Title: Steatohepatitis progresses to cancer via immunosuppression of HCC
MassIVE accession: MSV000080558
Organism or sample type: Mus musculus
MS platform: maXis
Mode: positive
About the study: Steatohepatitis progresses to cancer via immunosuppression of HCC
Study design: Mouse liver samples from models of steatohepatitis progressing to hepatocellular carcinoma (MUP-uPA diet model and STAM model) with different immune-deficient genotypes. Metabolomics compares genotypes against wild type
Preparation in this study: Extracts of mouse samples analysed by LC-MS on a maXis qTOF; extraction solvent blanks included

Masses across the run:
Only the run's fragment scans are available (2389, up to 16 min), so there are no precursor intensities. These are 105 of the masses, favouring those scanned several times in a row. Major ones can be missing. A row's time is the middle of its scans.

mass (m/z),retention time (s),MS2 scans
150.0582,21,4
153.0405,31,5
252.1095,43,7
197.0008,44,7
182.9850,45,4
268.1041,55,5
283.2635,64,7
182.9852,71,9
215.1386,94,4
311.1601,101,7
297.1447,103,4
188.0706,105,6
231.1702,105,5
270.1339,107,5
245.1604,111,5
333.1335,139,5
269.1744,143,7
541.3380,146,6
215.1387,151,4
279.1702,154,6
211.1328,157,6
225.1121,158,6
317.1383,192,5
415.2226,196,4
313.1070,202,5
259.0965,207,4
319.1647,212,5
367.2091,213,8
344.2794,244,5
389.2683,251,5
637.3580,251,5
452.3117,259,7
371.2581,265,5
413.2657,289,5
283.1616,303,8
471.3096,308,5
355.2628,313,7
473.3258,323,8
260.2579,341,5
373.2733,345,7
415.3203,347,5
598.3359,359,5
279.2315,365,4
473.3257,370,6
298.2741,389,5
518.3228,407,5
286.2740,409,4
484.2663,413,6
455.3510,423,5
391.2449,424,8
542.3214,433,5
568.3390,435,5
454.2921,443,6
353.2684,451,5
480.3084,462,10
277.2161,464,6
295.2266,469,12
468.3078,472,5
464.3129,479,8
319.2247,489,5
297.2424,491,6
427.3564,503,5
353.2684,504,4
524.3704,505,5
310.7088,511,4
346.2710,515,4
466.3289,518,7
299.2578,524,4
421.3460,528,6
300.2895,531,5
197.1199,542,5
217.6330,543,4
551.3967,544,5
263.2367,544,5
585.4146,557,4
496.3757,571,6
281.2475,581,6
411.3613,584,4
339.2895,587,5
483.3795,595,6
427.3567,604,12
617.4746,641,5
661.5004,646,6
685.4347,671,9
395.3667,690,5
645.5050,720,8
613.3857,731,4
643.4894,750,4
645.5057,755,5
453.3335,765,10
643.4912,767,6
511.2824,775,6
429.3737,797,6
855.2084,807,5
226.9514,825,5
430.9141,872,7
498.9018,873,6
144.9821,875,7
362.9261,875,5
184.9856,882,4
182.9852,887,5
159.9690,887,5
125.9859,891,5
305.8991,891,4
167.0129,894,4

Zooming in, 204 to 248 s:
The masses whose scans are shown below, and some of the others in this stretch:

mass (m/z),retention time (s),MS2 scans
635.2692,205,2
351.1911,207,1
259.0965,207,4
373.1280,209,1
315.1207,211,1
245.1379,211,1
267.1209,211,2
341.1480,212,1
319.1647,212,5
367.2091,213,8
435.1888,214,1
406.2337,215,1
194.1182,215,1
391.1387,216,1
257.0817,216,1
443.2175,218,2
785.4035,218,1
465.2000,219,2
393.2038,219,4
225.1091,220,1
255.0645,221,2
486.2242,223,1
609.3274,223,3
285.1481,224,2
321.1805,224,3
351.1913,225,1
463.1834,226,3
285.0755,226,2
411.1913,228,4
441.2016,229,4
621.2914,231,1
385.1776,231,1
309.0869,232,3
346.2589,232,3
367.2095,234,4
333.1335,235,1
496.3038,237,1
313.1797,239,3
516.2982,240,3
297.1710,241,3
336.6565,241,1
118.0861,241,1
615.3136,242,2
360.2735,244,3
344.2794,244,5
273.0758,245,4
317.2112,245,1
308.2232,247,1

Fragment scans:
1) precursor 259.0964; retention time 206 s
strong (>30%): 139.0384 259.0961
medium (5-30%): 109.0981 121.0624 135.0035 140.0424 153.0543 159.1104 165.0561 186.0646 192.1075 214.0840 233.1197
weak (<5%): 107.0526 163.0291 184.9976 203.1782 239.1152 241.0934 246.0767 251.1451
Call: Ion C15H15O4+, likely [M+H]+ of C15H14O4; structure open. Confidence 0.78.
Peaks: 259.0961 C15H15O4+ precursor | 165.0561 C9H9O3+ loss of C6H6O | 153.0543 C8H9O3+ | 139.0384 C7H7O3+

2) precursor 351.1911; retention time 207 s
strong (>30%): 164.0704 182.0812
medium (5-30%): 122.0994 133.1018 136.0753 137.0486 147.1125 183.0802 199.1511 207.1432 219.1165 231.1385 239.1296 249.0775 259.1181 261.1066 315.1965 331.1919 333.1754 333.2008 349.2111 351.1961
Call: Ion C18H27N2O5+, likely [M+H]+ of C18H26N2O5; structure open. A better scan would help confirm this. Confidence 0.77.
Peaks: 249.0775 C13H13O5+ | 231.1385 C15H19O2+ | 219.1165 C17H15+ | 183.0802 C13H11O+ | 182.0812 C9H12NO3+ | 164.0704 C9H10NO2+ | 147.1125 C6H15N2O2+ | 136.0753 C8H10NO+ | 133.1018 C10H13+

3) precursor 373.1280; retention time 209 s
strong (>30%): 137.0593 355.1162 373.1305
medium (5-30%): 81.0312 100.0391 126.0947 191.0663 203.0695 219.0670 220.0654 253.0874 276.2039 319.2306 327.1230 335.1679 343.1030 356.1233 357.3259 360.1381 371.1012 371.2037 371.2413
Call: Ion formula probably C20H21O7+. Confidence 0.84.
Peaks: 373.1305 C20H21O7+ precursor | 355.1162 C20H19O6+ loss of H2O | 327.1230 C19H19O5+ loss of CH2O2 | 253.0874 C16H13O3+ | 219.0670 C12H11O4+ | 203.0695 C12H11O3+ | 137.0593 C8H9O2+
Possible structures for C20H20O7 [M+H]+ (probability): 14% COc1cc(O)cc(C2OC(=O)C3C(c4cc(O)cc(OC)c4)OCC23)c1 | 11% COc1cc(CC2C(=O)OCC2c2cc(OC)c3c(c2)OCO3)ccc1O | 7% COc1cc(CC2C(=O)OCC2C(=O)c2ccc(O)c(OC)c2)ccc1O | 68% not listed

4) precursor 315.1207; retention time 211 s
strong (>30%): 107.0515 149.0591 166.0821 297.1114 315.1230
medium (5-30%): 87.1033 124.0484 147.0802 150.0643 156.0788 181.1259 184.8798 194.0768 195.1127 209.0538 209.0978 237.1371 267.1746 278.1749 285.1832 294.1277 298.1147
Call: Composition C18H19O5+; not identified further. A better scan would help confirm this. Some main peaks are unassigned, so the spectrum may be mixed.

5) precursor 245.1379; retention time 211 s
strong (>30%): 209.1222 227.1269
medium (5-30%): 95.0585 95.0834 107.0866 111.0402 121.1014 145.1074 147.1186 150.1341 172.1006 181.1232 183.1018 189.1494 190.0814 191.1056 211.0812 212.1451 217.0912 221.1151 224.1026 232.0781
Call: Ion formula probably C12H21O5+. Confidence 0.61.
Peaks: 227.1269 C12H19O4+ loss of H2O | 191.1056 C12H15O2+ loss of 3 H2O | 189.1494 C10H21O3+ loss of C2O2 | 183.1018 C10H15O3+ loss of C2H6O2 | 181.1232 C11H17O2+ loss of CH2O2 + H2O | 121.1014 C9H13+ | 107.0866 C8H11+

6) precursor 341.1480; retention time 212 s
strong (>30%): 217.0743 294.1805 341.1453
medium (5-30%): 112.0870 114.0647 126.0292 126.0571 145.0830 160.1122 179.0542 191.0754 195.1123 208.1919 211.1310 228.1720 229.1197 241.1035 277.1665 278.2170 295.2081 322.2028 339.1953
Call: Ion formula probably C17H22N2NaO4+. Another ion of the same compound would help confirm this.

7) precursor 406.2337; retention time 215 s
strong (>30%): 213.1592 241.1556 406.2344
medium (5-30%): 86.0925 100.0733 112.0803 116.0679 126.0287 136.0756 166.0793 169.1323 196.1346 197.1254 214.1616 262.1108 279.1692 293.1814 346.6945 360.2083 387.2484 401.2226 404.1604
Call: Ion formula probably C21H32N3O5+. Confidence 0.63.
Peaks: 406.2344 C21H32N3O5+ precursor | 279.1692 C15H23N2O3+ | 241.1556 C12H21N2O3+ | 213.1592 C11H21N2O2+ | 196.1346 C11H18NO2+ | 169.1323 C9H17N2O+ | 136.0756 C8H10NO+ | 126.0287 C4H4N3O2+

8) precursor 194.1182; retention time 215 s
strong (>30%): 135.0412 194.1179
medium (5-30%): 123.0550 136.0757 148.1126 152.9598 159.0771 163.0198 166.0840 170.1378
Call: Ion C11H16NO2+, likely [M+H]+ of C11H15NO2; structure open.

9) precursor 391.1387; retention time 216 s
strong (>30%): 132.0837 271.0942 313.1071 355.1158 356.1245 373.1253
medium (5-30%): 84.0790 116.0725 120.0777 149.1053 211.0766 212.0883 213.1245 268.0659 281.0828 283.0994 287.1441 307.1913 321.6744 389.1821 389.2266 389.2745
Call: Neutral losses: H2O to 373.1253, 2 H2O to 355.1158, C6H12O6 to 211.0766. Small ions: 84.0790 C5H10N+. Often a marker: 84.0790 (lysine or pipecolate immonium); isomers are possible. Ranked ion formulas (unconfirmed): C21H19N4O4+ 0.11.

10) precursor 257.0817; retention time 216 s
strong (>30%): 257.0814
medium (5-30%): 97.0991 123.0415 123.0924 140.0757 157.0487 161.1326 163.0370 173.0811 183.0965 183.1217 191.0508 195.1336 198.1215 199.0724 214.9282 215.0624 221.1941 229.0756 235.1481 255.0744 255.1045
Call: Ion formula probably C15H13O4+. A better scan would help confirm this.

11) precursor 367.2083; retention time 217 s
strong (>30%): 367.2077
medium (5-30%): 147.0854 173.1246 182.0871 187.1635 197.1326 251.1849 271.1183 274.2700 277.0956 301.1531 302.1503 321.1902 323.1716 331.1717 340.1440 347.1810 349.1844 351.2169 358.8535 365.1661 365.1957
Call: No annotation.

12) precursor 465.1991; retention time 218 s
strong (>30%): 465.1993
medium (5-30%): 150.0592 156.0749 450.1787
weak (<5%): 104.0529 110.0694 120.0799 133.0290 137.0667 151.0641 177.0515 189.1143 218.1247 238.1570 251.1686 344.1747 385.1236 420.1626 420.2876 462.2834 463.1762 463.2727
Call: Ion formula probably C24H30N2NaO6+. Another ion of the same compound would help confirm this. Confidence 0.72.
Peaks: 465.1993 C24H30N2NaO6+ precursor | 137.0667 C5H10N2NaO+ | 133.0290 C8H5O2+

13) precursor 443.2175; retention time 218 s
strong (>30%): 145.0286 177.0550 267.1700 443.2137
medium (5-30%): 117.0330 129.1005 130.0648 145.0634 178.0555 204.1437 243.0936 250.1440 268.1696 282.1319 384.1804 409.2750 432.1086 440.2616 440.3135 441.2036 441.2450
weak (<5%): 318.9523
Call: Ion formula probably C24H31N2O6+. Confidence 0.51.
Peaks: 443.2137 C24H31N2O6+ precursor | 384.1804 C22H26NO5+ loss of C2H5NO | 282.1319 C14H20NO5+ | 268.1696 C18H22NO+ | 267.1700 C14H23N2O3+ | 250.1440 C14H20NO3+ | 243.0936 C17H11N2+ | 177.0550 C10H9O3+ | 145.0634 C10H9O+ | 145.0286 C9H5O2+ | 130.0648 C9H8N+ | 129.1005 C6H13N2O+ | 117.0330 C8H5O+

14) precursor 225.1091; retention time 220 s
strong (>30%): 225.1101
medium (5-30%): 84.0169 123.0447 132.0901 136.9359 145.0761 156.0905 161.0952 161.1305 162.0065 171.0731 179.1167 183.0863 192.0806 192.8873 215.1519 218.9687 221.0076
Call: Composition C10H18NaO4+; not identified further. Another ion of the same compound would help confirm this.

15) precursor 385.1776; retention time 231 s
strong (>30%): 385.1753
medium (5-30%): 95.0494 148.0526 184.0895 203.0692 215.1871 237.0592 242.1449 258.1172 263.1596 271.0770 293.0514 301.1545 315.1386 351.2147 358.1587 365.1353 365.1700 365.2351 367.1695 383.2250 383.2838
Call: Neutral losses: H2O to 367.1695, HF to 365.1700.

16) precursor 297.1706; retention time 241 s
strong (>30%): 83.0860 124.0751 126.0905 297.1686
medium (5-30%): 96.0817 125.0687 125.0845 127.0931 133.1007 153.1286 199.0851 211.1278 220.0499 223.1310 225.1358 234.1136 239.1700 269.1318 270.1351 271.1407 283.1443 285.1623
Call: Ion formula probably C16H25O5+. A better scan would help confirm this. Some main peaks are unassigned, so the spectrum may be mixed.

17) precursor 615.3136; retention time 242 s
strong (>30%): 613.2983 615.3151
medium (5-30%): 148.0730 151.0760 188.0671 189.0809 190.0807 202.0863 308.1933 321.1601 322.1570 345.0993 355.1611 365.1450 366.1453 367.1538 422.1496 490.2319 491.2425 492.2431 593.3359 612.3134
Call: Ion formula probably C33H44N4NaO6+. Confidence 0.55.
Peaks: 615.3151 C33H44N4NaO6+ precursor | 492.2431 C26H35N3NaO5+ | 345.0993 C19H13N4O3+ | 202.0863 C12H12NO2+ | 151.0760 C9H11O2+
Possible structures for C33H44N4O6 [M+Na]+ (probability): 49% Urobilinogen, CCC1=C(C)C(Cc2[nH]c(Cc3[nH]c(CC4NC(=O)C(C)=C4CC)c(C)c3CCC(=O)O)c(CCC(=O)O)c2C)NC1=O | 51% not listed

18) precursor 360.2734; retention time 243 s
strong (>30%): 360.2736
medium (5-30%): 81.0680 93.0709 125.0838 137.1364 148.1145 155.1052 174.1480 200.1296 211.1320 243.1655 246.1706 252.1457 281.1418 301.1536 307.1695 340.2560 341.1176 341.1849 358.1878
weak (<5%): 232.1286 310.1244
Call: Ion formula probably C19H38NO5+. The call may need more than this one scan.

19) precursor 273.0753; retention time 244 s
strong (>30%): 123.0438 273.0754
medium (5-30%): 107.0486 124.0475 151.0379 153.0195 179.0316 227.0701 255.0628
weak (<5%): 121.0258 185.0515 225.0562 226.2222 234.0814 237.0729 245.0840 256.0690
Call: Ion C15H13O5+, likely [M+H]+ of C15H12O5; structure open. Confidence 0.96.
Peaks: 273.0754 C15H13O5+ precursor | 255.0628 C15H11O4+ loss of H2O | 227.0701 C14H11O3+ loss of CH2O2 | 225.0562 C14H9O3+ loss of CH4O2 | 153.0195 C7H5O4+ | 151.0379 C8H7O3+ | 123.0438 C7H7O2+ | 107.0486 C7H7O+
Possible structures for C15H12O5 [M+H]+ (probability): 52% BIDD:ER0071, O=C1c2c(O)cc(O)cc2OCC1c1ccc(O)cc1 | 18% 6-Hydroxydihydrodaidzein, O=C1c2cc(O)c(O)cc2OCC1c1ccc(O)cc1 | 5% 8-Hydroxydihydrodaidzein, O=C1c2ccc(O)c(O)c2OCC1c1ccc(O)cc1 | 4% 7,8-dihydroxy-3-(4-hydroxyphenyl)-3,4-dihydrochromen-2-one, O=C1Oc2c(ccc(O)c2O)CC1c1ccc(O)cc1 | 21% not listed

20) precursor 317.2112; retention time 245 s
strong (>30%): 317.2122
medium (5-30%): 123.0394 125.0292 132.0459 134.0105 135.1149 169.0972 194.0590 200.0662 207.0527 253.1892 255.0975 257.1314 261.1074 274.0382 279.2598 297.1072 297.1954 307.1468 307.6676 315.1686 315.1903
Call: Ion formula probably C20H29O3+. A better scan would help confirm this. Some main peaks are unassigned, so the spectrum may be mixed.

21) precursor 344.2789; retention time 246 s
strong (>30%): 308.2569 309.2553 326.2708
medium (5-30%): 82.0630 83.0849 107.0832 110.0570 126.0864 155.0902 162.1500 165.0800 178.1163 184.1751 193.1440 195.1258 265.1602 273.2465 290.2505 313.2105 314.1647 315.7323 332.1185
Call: Ion formula probably C19H38NO4+. Some main peaks are unassigned, so the spectrum may be mixed.

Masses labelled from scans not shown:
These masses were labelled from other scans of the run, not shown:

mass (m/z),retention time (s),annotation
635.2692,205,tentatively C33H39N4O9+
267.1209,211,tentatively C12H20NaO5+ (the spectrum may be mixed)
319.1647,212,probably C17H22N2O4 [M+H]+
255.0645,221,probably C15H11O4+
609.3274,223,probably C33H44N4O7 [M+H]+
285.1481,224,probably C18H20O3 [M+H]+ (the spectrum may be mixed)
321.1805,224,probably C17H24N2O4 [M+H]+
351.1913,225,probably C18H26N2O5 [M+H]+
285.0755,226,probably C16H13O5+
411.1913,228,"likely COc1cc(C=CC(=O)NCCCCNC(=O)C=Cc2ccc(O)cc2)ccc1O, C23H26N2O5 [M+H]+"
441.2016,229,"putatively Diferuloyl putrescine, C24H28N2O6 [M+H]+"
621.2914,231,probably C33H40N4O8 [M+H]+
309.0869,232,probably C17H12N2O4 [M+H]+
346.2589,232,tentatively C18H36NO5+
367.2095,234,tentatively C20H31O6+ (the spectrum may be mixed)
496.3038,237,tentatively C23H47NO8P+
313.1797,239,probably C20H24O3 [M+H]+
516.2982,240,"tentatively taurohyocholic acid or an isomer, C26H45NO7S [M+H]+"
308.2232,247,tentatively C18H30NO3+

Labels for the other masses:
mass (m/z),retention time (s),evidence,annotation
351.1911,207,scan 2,probably C18H26N2O5 [M+H]+
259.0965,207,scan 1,probably C15H14O4 [M+H]+
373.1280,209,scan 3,tentatively C20H21O7+
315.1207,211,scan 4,probably C18H19O5+ (the spectrum may be mixed)
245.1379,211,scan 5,tentatively C12H21O5+
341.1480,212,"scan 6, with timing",probably [M+Na]+ of the molecule that gives 319.1647 (C17H22N2O4)
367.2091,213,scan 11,unassigned
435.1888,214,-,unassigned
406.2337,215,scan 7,tentatively C21H32N3O5+
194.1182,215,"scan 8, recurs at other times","probably C11H15NO2 [M+H]+ (perhaps background, or a peak's tail)"
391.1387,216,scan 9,unassigned
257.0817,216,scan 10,tentatively C15H13O4+
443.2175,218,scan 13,tentatively C24H31N2O6+
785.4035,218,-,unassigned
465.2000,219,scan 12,tentatively C24H30N2NaO6+
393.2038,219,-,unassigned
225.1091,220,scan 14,probably C10H18NaO4+
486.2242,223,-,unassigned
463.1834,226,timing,probably [M+Na]+ of the molecule that gives 441.2016 (putatively Diferuloyl putrescine)
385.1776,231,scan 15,unassigned
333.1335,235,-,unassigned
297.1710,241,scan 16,tentatively C16H25O5+ (the spectrum may be mixed)
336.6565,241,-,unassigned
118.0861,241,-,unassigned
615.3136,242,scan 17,tentatively C33H44N4NaO6+
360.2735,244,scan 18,tentatively C19H38NO5+
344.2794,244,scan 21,tentatively C19H38NO4+ (the spectrum may be mixed)
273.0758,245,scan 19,probably C15H12O5 [M+H]+
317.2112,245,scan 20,tentatively C20H29O3+ (the spectrum may be mixed)

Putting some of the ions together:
- At 212 s, 2 masses probably come from one molecule, C17H22N2O4: 319.1647 [M+H]+ and 341.1480 [M+Na]+.
- At 229 s, 2 masses probably come from one molecule, putatively Diferuloyl putrescine (C24H28N2O6): 441.2016 [M+H]+ and 463.1834 [M+Na]+.